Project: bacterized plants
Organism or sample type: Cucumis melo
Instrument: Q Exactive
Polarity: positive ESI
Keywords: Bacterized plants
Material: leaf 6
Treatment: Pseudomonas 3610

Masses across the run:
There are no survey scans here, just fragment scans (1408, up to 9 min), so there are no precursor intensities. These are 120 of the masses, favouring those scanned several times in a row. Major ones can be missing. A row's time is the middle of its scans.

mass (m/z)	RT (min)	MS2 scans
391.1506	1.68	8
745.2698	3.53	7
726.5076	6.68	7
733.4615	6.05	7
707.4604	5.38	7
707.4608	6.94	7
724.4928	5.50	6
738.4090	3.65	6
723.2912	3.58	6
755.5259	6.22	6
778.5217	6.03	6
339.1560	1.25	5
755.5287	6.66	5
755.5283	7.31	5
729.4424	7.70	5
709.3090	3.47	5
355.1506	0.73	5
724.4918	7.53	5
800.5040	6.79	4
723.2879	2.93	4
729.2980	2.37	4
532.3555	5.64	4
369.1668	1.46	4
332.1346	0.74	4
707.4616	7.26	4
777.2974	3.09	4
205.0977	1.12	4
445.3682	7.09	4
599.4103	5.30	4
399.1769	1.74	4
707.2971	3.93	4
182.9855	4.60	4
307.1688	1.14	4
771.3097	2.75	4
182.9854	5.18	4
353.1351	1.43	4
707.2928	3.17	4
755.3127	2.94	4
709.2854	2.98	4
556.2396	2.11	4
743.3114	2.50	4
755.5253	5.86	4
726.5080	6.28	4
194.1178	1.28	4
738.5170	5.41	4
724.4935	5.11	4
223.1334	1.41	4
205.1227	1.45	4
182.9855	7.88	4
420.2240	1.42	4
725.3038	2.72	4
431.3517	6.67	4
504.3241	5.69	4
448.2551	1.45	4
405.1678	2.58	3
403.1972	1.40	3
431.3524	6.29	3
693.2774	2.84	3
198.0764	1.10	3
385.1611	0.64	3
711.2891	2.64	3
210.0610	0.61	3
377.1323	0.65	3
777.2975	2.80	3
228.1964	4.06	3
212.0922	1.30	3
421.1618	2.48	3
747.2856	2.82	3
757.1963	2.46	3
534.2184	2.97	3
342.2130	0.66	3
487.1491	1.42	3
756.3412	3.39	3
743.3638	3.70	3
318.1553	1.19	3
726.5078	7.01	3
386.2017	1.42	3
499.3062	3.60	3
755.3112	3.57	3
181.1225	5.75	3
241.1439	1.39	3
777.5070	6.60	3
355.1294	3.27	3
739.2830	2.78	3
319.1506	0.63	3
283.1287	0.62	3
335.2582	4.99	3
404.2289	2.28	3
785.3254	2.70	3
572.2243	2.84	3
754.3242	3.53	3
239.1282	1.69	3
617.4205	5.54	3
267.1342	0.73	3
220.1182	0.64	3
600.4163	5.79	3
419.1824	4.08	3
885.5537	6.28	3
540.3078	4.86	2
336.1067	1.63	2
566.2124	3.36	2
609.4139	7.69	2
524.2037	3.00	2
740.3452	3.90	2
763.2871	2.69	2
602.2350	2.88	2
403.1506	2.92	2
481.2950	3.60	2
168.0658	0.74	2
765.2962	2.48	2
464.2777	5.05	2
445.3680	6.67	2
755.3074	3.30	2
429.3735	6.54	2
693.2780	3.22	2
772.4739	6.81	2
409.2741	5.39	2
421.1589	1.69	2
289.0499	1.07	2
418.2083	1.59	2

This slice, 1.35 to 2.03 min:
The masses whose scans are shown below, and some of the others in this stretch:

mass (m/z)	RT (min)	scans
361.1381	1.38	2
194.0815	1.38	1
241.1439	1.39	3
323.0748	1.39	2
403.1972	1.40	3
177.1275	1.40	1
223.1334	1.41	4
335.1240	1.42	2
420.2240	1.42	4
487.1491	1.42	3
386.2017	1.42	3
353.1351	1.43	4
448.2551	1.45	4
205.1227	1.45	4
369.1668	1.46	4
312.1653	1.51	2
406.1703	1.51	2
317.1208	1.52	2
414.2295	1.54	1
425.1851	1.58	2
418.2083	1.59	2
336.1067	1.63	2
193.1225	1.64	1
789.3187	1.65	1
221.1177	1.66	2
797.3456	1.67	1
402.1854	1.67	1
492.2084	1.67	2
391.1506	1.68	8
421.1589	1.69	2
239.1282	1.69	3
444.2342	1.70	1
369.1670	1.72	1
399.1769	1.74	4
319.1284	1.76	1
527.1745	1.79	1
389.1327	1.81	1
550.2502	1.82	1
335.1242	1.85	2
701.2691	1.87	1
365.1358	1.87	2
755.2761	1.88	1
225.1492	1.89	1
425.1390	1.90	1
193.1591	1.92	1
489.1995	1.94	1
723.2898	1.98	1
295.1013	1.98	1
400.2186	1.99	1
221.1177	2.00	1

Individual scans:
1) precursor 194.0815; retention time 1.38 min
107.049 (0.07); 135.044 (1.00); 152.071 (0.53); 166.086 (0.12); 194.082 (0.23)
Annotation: Likely formula C10H11NO3 ([M+H]+, ion C10H12NO3+). Estimated probability 0.90.
Peaks: 194.082 = precursor; 166.086 = C9H12NO2+ (loss of CO); 152.071 = C8H10NO2+ (loss of C2H2O); 135.044 = C8H7O2+ (loss of C2H5NO); 107.049 = C7H7O+ (loss of C3H5NO2)
Candidates for C10H11NO3 [M+H]+, with the chance of each: N-acetyldopamine quinone methide, CC(=O)NCC=C1C=CC(=O)C(O)=C1 14%; N-acetyl-alpha-phenylglycine, CC(=O)NC(C(=O)O)c1ccccc1 6%; N-acetyldopamine quinone, CC(=O)NCCC1=CC(=O)C(=O)C=C1 5%; none of these 75%

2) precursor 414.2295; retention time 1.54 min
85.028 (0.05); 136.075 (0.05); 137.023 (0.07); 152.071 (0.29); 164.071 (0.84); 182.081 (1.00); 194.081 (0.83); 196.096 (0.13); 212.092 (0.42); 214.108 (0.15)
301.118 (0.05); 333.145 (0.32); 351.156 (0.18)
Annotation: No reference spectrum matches. Candidate ion formulas, none certain: C24H32NO5+, score 0.30. By mass alone: 152.071 C8H10NO2+.

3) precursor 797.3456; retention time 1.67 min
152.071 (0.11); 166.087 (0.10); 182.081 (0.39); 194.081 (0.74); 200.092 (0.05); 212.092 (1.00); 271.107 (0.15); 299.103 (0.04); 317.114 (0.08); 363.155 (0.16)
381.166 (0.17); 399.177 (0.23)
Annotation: Best ion formula, uncertain: C36H53N4O16+. Estimated probability 0.51.
Peaks: 399.177 = C18H27N2O8+; 381.166 = C18H25N2O7+; 363.155 = C18H23N2O6+; 317.114 = C16H17N2O5+; 299.103 = C16H15N2O4+; 271.107 = C15H15N2O3+; 212.092 = C10H14NO4+; 200.092 = C9H14NO4+; 194.081 = C10H12NO3+; 182.081 = C9H12NO3+; 166.087 = C9H12NO2+; 152.071 = C8H10NO2+

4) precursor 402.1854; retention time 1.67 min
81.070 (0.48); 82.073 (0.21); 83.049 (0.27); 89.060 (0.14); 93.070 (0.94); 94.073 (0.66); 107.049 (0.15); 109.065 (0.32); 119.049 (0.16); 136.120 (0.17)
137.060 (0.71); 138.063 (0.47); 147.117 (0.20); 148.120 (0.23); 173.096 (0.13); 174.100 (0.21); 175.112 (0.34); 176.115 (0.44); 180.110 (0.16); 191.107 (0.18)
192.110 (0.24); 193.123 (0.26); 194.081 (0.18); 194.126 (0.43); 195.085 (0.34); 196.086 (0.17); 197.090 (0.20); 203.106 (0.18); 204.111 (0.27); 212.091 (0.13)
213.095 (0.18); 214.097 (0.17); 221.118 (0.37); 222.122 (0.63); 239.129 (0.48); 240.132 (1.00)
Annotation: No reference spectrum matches. Formula: undetermined. Mass differences fit C6H10O5 to 240.132, C6H12O6 to 222.122. By mass alone: 147.117 C11H15+, 109.065 C7H9O+, 107.049 C7H7O+, 93.070 C7H9+, 89.060 C4H9O2+, 83.049 C5H7O+, 81.070 C6H9+.

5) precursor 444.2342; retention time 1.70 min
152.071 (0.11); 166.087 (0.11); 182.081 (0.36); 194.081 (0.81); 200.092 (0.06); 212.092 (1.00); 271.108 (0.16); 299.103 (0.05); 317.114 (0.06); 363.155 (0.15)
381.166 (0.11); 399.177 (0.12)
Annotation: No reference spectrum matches. Candidate ion formulas, none certain: C20H34N3O8+, score 0.42. Mass differences fit C2H7N to 399.177. By mass alone: 166.087 C9H12NO2+, 152.071 C8H10NO2+.

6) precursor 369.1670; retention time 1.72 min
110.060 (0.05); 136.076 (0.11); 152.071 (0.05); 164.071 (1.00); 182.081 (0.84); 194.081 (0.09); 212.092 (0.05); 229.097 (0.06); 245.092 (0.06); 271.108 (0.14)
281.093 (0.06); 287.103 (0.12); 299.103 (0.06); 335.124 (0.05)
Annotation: Best ion formula, uncertain: C17H25N2O7+. Another ion of the same compound would help confirm this. Estimated probability 0.61.
Peaks: 335.124 = C16H19N2O6+; 299.103 = C16H15N2O4+; 287.103 = C15H15N2O4+; 281.093 = C16H13N2O3+; 271.108 = C15H15N2O3+; 212.092 = C10H14NO4+; 194.081 = C10H12NO3+; 182.081 = C9H12NO3+; 164.071 = C9H10NO2+; 152.071 = C8H10NO2+; 136.076 = C8H10NO+; 110.060 = C6H8NO+

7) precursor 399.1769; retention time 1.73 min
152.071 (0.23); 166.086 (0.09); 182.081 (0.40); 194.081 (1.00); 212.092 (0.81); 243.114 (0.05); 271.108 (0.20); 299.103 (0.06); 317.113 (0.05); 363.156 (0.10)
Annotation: Best ion formula, uncertain: C18H27N2O8+. Estimated probability 0.84.
Peaks: 363.156 = C18H23N2O6+ (loss of 2 H2O); 317.113 = C16H17N2O5+; 299.103 = C16H15N2O4+; 271.108 = C15H15N2O3+; 212.092 = C10H14NO4+; 194.081 = C10H12NO3+; 182.081 = C9H12NO3+; 166.086 = C9H12NO2+; 152.071 = C8H10NO2+

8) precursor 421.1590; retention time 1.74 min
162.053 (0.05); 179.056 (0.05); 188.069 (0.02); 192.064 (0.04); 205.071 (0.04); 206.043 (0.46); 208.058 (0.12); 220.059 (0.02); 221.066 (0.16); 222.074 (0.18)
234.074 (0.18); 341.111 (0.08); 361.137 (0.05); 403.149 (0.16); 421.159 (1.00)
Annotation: Best ion formula, uncertain: C18H26N2NaO8+. Estimated probability 0.60.
Peaks: 421.159 = precursor; 403.149 = C18H24N2NaO7+ (loss of H2O); 361.137 = C16H22N2NaO6+ (loss of C2H4O2); 234.074 = C10H13NNaO4+; 222.074 = C9H13NNaO4+; 221.066 = C8H13O7+; 220.059 = C9H11NNaO4+; 208.058 = C8H11NNaO4+; 206.043 = C8H9NNaO4+; 205.071 = C8H13O6+; 192.064 = C8H11NNaO3+; 188.069 = C9H11NNaO2+; 179.056 = C6H11O6+; 162.053 = C7H9NNaO2+

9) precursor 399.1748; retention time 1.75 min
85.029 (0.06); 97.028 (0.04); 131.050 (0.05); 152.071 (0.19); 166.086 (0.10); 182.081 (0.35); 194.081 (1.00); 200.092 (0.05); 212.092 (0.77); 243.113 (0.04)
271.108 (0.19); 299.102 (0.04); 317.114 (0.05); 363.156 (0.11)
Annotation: Best ion formula, uncertain: C18H27N2O8+. Estimated probability 0.84.
Peaks: 363.156 = C18H23N2O6+ (loss of 2 H2O); 317.114 = C16H17N2O5+; 271.108 = C15H15N2O3+; 212.092 = C10H14NO4+; 200.092 = C9H14NO4+; 194.081 = C10H12NO3+; 182.081 = C9H12NO3+; 166.086 = C9H12NO2+; 152.071 = C8H10NO2+; 131.050 = C9H7O+; 97.028 = C5H5O2+; 85.029 = C4H5O2+

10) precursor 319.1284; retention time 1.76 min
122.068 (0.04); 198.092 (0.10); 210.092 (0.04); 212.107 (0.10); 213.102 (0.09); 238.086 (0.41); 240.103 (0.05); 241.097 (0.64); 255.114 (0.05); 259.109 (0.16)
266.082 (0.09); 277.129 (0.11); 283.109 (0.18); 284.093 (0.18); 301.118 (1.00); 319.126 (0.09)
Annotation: Best ion formula, uncertain: C16H19N2O5+. Another ion of the same compound would help confirm this. Estimated probability 0.64.
Peaks: 319.126 = precursor; 301.118 = C16H17N2O4+ (loss of H2O); 284.093 = C16H14NO4+ (loss of H2O + NH3); 283.109 = C16H15N2O3+ (loss of 2 H2O); 266.082 = C16H12NO3+ (loss of 2 H2O + NH3); 259.109 = C14H15N2O3+ (loss of C2H4O2); 255.114 = C15H15N2O2+ (loss of CH2O2 + H2O); 241.097 = C14H13N2O2+ (loss of C2H6O3); 240.103 = C15H14NO2+ (loss of CH5NO3); 238.086 = C15H12NO2+; 213.102 = C13H13N2O+; 212.107 = C14H14NO+; 210.092 = C14H12NO+; 198.092 = C13H12NO+

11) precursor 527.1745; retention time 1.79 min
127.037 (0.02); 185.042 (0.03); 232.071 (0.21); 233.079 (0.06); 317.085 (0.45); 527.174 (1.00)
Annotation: [M+Na]+ of C22H32O13; a weak lead is COc1cc(C=CCO)cc(OC)c1OC1OC(CO)C(O)C(O)C1OC1OCC(O)(CO)C1O or something close to it. Estimated probability 0.51. Class: Organooxygen compounds.
Peaks: 527.174 = precursor; 317.085 = C11H18NaO9+; 233.079 = C11H14NaO4+; 232.071 = C11H13NaO4+•; 185.042 = C6H10NaO5+; 127.037 = C4H8NaO3+
Candidates for C22H32O13 [M+Na]+, with the chance of each: COc1cc(C=CCO)cc(OC)c1OC1OC(CO)C(O)C(O)C1OC1OCC(O)(CO)C1O 19%; Tinosinen, COc1cc(C=CCO)cc(OC)c1OC1OC(CO)C(O)C(OC2OCC(O)(CO)C2O)C1O 16%; COc1cc(C=CCO)cc(OC)c1OC1OC(CO)C(O)C(OC2OCC(O)(OC)C2O)C1O 4%; none of these 61%

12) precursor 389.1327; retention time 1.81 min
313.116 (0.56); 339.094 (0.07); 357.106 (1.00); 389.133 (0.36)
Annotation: Likely formula C17H22N2O7 ([M+Na]+, ion C17H22N2NaO7+). Another ion of the same compound would help confirm this. Estimated probability 0.87.
Peaks: 389.133 = precursor; 357.106 = C16H18N2NaO6+ (loss of CH4O); 313.116 = C15H18N2NaO4+ (loss of C2H4O3)

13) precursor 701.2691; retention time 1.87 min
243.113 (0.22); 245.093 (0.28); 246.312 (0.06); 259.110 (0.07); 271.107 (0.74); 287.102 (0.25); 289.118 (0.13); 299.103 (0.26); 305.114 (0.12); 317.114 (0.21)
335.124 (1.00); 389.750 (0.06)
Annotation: Best ion formula, uncertain: C32H45O17+. Another ion of the same compound would help confirm this. Much of the strong signal is not assigned to this ion.

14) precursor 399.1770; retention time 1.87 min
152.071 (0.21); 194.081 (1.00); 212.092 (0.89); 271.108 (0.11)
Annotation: Likely formula C18H26N2O8 ([M+H]+, ion C18H27N2O8+). Estimated probability 0.74.
Peaks: 271.108 = C15H15N2O3+; 212.092 = C10H14NO4+; 194.081 = C10H12NO3+; 152.071 = C8H10NO2+

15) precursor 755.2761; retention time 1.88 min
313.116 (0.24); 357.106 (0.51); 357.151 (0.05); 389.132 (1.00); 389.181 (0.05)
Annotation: Comes out with scan 12, and the two masses fit one molecule, C17H22N2O7, as [M+Na]+ there and [2M+Na]+ here. From this scan alone: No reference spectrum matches. Candidate ion formulas, none certain: C29H48N4O17P+, score 0.09.

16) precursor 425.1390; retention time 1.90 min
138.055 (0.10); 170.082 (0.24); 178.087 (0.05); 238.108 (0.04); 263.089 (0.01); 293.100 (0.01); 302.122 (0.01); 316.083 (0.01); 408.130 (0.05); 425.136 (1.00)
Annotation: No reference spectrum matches. Candidate ion formulas, none certain: C19H25N2O7S+, score 0.27. By mass alone: 170.082 C8H12NO3+, 138.055 C7H8NO2+.

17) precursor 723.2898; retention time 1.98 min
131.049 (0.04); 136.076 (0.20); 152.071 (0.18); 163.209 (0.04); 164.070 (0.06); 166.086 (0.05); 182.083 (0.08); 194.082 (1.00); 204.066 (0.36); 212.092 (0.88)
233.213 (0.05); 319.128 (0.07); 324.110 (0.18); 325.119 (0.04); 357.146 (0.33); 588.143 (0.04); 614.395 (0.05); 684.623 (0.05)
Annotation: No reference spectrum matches. Formula: undetermined. By mass alone: 152.071 C8H10NO2+, 136.076 C8H10NO+.

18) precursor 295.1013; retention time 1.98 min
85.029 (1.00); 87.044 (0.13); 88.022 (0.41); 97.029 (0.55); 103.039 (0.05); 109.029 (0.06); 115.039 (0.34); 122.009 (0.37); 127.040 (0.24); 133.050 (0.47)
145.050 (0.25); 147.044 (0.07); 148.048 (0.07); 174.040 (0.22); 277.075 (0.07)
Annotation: Likely formula C11H18O9 ([M+H]+, ion C11H19O9+). Estimated probability 0.72.
Peaks: 147.044 = C9H7O2+; 145.050 = C6H9O4+; 133.050 = C5H9O4+; 127.040 = C6H7O3+; 115.039 = C5H7O3+; 109.029 = C6H5O2+; 103.039 = C4H7O3+; 97.029 = C5H5O2+; 87.044 = C4H7O2+; 85.029 = C4H5O2+

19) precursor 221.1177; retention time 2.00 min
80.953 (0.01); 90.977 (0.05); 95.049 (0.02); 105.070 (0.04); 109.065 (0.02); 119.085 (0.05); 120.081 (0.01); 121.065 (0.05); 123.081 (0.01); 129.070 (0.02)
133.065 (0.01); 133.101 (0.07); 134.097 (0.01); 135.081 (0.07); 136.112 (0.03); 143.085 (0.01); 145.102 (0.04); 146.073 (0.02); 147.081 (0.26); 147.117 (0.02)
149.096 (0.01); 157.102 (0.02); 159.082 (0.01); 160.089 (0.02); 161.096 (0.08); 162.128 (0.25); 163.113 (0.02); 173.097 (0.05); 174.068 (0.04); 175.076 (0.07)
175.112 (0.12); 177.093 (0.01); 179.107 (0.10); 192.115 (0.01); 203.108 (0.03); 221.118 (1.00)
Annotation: Likely formula C13H16O3 ([M+H]+, ion C13H17O3+). Estimated probability 0.82.
Peaks: 221.118 = precursor; 203.108 = C13H15O2+ (loss of H2O); 179.107 = C11H15O2+ (loss of C2H2O); 175.112 = C12H15O+ (loss of CH2O2); 175.076 = C11H11O2+ (loss of C2H6O); 174.068 = C11H10O2+•; 173.097 = C12H13O+ (loss of CH4O2); 163.113 = C11H15O+ (loss of C2H2O2); 161.096 = C11H13O+ (loss of C2H4O2); 157.102 = C12H13+ (loss of CH2O2 + H2O); 149.096 = C10H13O+ (loss of C3H4O2); 147.117 = C11H15+ (loss of C2H2O3); 147.081 = C10H11O+ (loss of C3H6O2); 145.102 = C11H13+ (loss of C2H4O3); 143.085 = C11H11+ (loss of C2H6O3); 135.081 = C9H11O+ (loss of C4H6O2); 133.101 = C10H13+ (loss of C3H4O3); 133.065 = C9H9O+ (loss of C4H8O2); 129.070 = C10H9+ (loss of C3H8O3); 123.081 = C8H11O+ (loss of C5H6O2); 121.065 = C8H9O+; 119.085 = C9H11+; 109.065 = C7H9O+; 105.070 = C8H9+; 95.049 = C6H7O+

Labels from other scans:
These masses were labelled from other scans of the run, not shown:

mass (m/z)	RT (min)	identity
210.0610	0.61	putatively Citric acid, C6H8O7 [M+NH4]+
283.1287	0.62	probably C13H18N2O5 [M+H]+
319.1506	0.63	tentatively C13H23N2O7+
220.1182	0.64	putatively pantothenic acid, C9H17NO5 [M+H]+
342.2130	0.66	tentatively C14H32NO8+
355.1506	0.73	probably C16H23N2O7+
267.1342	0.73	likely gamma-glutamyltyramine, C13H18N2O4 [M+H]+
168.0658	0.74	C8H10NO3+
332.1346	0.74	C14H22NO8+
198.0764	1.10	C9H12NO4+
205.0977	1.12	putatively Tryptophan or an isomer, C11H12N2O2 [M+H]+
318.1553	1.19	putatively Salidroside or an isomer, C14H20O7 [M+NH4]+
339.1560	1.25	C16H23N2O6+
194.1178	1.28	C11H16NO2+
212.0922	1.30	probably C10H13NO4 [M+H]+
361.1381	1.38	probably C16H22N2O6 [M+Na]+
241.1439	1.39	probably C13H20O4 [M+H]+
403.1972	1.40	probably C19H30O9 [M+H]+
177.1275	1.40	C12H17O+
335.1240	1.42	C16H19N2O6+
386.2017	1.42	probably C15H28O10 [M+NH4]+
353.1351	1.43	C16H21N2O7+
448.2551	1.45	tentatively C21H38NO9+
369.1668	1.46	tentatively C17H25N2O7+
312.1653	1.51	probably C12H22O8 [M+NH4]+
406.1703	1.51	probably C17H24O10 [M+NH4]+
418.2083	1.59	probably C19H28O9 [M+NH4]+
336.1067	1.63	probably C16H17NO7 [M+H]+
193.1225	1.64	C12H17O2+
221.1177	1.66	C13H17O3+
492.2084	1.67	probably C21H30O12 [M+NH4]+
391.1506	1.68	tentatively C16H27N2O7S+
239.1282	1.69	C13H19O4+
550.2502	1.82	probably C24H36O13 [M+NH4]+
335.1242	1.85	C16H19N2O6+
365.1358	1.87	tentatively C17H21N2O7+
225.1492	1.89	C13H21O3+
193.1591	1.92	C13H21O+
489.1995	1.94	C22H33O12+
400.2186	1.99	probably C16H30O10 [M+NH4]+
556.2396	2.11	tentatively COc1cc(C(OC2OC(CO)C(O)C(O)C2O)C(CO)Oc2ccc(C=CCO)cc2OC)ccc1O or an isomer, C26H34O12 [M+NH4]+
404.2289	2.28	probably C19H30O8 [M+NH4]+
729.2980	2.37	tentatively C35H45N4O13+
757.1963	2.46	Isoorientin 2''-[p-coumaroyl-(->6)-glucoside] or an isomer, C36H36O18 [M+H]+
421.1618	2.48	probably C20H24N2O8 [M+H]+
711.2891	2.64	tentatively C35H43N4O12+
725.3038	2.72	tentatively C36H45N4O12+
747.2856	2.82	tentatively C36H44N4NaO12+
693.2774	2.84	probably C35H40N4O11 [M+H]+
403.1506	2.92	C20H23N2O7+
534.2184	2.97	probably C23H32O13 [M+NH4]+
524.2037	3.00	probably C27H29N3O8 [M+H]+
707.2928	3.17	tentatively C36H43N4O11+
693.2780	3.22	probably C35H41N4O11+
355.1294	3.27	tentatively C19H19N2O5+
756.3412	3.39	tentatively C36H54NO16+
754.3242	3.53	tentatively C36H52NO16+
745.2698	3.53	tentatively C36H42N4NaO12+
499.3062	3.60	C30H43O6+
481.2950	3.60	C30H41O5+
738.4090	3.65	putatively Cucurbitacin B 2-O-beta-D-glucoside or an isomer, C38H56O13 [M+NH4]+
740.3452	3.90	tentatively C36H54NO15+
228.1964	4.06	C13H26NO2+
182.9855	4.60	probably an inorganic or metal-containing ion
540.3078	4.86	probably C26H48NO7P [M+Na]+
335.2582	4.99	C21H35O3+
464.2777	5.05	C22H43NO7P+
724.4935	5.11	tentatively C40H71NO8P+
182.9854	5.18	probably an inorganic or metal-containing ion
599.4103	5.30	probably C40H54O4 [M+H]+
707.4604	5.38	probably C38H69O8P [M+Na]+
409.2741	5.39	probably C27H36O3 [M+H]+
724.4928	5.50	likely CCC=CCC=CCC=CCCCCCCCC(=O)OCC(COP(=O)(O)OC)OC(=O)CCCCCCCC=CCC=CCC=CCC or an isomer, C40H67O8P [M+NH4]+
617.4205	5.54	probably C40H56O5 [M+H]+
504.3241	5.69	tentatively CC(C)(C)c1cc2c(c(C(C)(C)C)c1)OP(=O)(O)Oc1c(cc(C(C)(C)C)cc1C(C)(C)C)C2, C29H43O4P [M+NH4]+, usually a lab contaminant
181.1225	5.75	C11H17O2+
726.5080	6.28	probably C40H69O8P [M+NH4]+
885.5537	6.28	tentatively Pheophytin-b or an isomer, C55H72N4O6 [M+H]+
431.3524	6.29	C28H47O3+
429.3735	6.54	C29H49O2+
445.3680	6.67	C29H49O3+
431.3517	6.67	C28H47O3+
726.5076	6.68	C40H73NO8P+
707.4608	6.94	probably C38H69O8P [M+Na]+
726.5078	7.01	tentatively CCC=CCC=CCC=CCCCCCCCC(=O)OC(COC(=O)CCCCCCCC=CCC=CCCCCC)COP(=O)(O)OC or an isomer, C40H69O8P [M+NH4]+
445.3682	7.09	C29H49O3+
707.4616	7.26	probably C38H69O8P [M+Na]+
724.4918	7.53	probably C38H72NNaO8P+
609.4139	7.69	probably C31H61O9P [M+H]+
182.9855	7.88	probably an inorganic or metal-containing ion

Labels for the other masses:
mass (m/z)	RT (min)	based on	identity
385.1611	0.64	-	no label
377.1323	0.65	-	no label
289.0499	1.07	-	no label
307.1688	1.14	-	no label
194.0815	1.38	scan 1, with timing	probably [M+H-H2O]+ of the molecule that gives 212.0922 (C10H13NO4)
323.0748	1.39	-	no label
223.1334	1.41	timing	probably [M+H-H2O]+ of the molecule that gives 241.1439 (C13H20O4)
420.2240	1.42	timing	probably [M+NH4]+ of the molecule that gives 403.1972 (C19H30O9)
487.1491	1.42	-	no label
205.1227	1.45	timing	probably [M+H-2H2O]+ of the molecule that gives 241.1439 (C13H20O4)
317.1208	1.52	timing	probably [M+Na]+ of the molecule that gives 312.1653 (C12H22O8)
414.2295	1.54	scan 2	no label
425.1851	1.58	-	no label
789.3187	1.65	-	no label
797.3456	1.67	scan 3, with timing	probably [2M+H]+ of the molecule that gives 399.1769 (C18H26N2O8)
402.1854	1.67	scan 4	no label
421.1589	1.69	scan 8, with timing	probably [M+Na]+ of the molecule that gives 399.1769 (C18H26N2O8)
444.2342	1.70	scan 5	no label
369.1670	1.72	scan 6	tentatively C17H25N2O7+
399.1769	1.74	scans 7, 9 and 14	probably C18H26N2O8 [M+H]+
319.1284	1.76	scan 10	tentatively C16H19N2O5+
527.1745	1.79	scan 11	tentatively COc1cc(C=CCO)cc(OC)c1OC1OC(CO)C(O)C(O)C1OC1OCC(O)(CO)C1O or an isomer, C22H32O13 [M+Na]+
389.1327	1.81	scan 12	probably C17H22N2O7 [M+Na]+
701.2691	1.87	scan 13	tentatively C32H45O17+ (the spectrum may be mixed)
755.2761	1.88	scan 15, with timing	probably [2M+Na]+ of the molecule that gives 389.1327 (C17H22N2O7)
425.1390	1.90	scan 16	no label
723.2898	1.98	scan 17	no label
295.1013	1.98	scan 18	probably C11H18O9 [M+H]+
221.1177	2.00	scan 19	probably C13H16O3 [M+H]+
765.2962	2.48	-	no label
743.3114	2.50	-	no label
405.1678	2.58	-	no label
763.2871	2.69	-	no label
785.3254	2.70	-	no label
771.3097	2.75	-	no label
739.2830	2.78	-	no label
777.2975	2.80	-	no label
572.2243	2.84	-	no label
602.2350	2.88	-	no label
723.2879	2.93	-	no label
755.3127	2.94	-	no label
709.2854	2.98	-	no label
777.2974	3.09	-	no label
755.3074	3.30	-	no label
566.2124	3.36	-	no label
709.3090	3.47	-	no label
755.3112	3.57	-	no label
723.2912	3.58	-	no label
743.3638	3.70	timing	probably [M+Na]+ of the molecule that gives 738.4090 (putatively Cucurbitacin B 2-O-beta-D-glucoside or an isomer)
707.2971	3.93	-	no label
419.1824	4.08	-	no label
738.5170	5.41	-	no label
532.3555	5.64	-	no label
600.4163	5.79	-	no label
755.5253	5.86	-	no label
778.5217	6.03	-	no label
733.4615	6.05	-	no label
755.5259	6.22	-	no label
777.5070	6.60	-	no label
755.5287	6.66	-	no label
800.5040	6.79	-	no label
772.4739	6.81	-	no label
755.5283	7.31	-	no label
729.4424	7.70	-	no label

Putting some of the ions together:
- At 1.30 min, 2 masses probably come from one molecule, C10H13NO4: 212.0922 [M+H]+ and 194.0815 [M+H-H2O]+.
- At 1.39 min, 3 masses probably come from one molecule, C13H20O4: 241.1439 [M+H]+, 223.1334 [M+H-H2O]+ and 205.1227 [M+H-2H2O]+.
- At 1.40 min, 2 masses probably come from one molecule, C19H30O9: 403.1972 [M+H]+ and 420.2240 [M+NH4]+.
- At 1.51 min, 2 masses probably come from one molecule, C12H22O8: 312.1653 [M+NH4]+ and 317.1208 [M+Na]+.
- At 1.74 min, 3 masses probably come from one molecule, C18H26N2O8: 399.1769 [M+H]+, 421.1589 [M+Na]+ and 797.3456 [2M+H]+.
- At 1.81 min, 2 masses probably come from one molecule, C17H22N2O7: 389.1327 [M+Na]+ and 755.2761 [2M+Na]+.
- At 3.65 min, 2 masses probably come from one molecule, putatively Cucurbitacin B 2-O-beta-D-glucoside or an isomer (C38H56O13): 738.4090 [M+NH4]+ and 743.3638 [M+Na]+.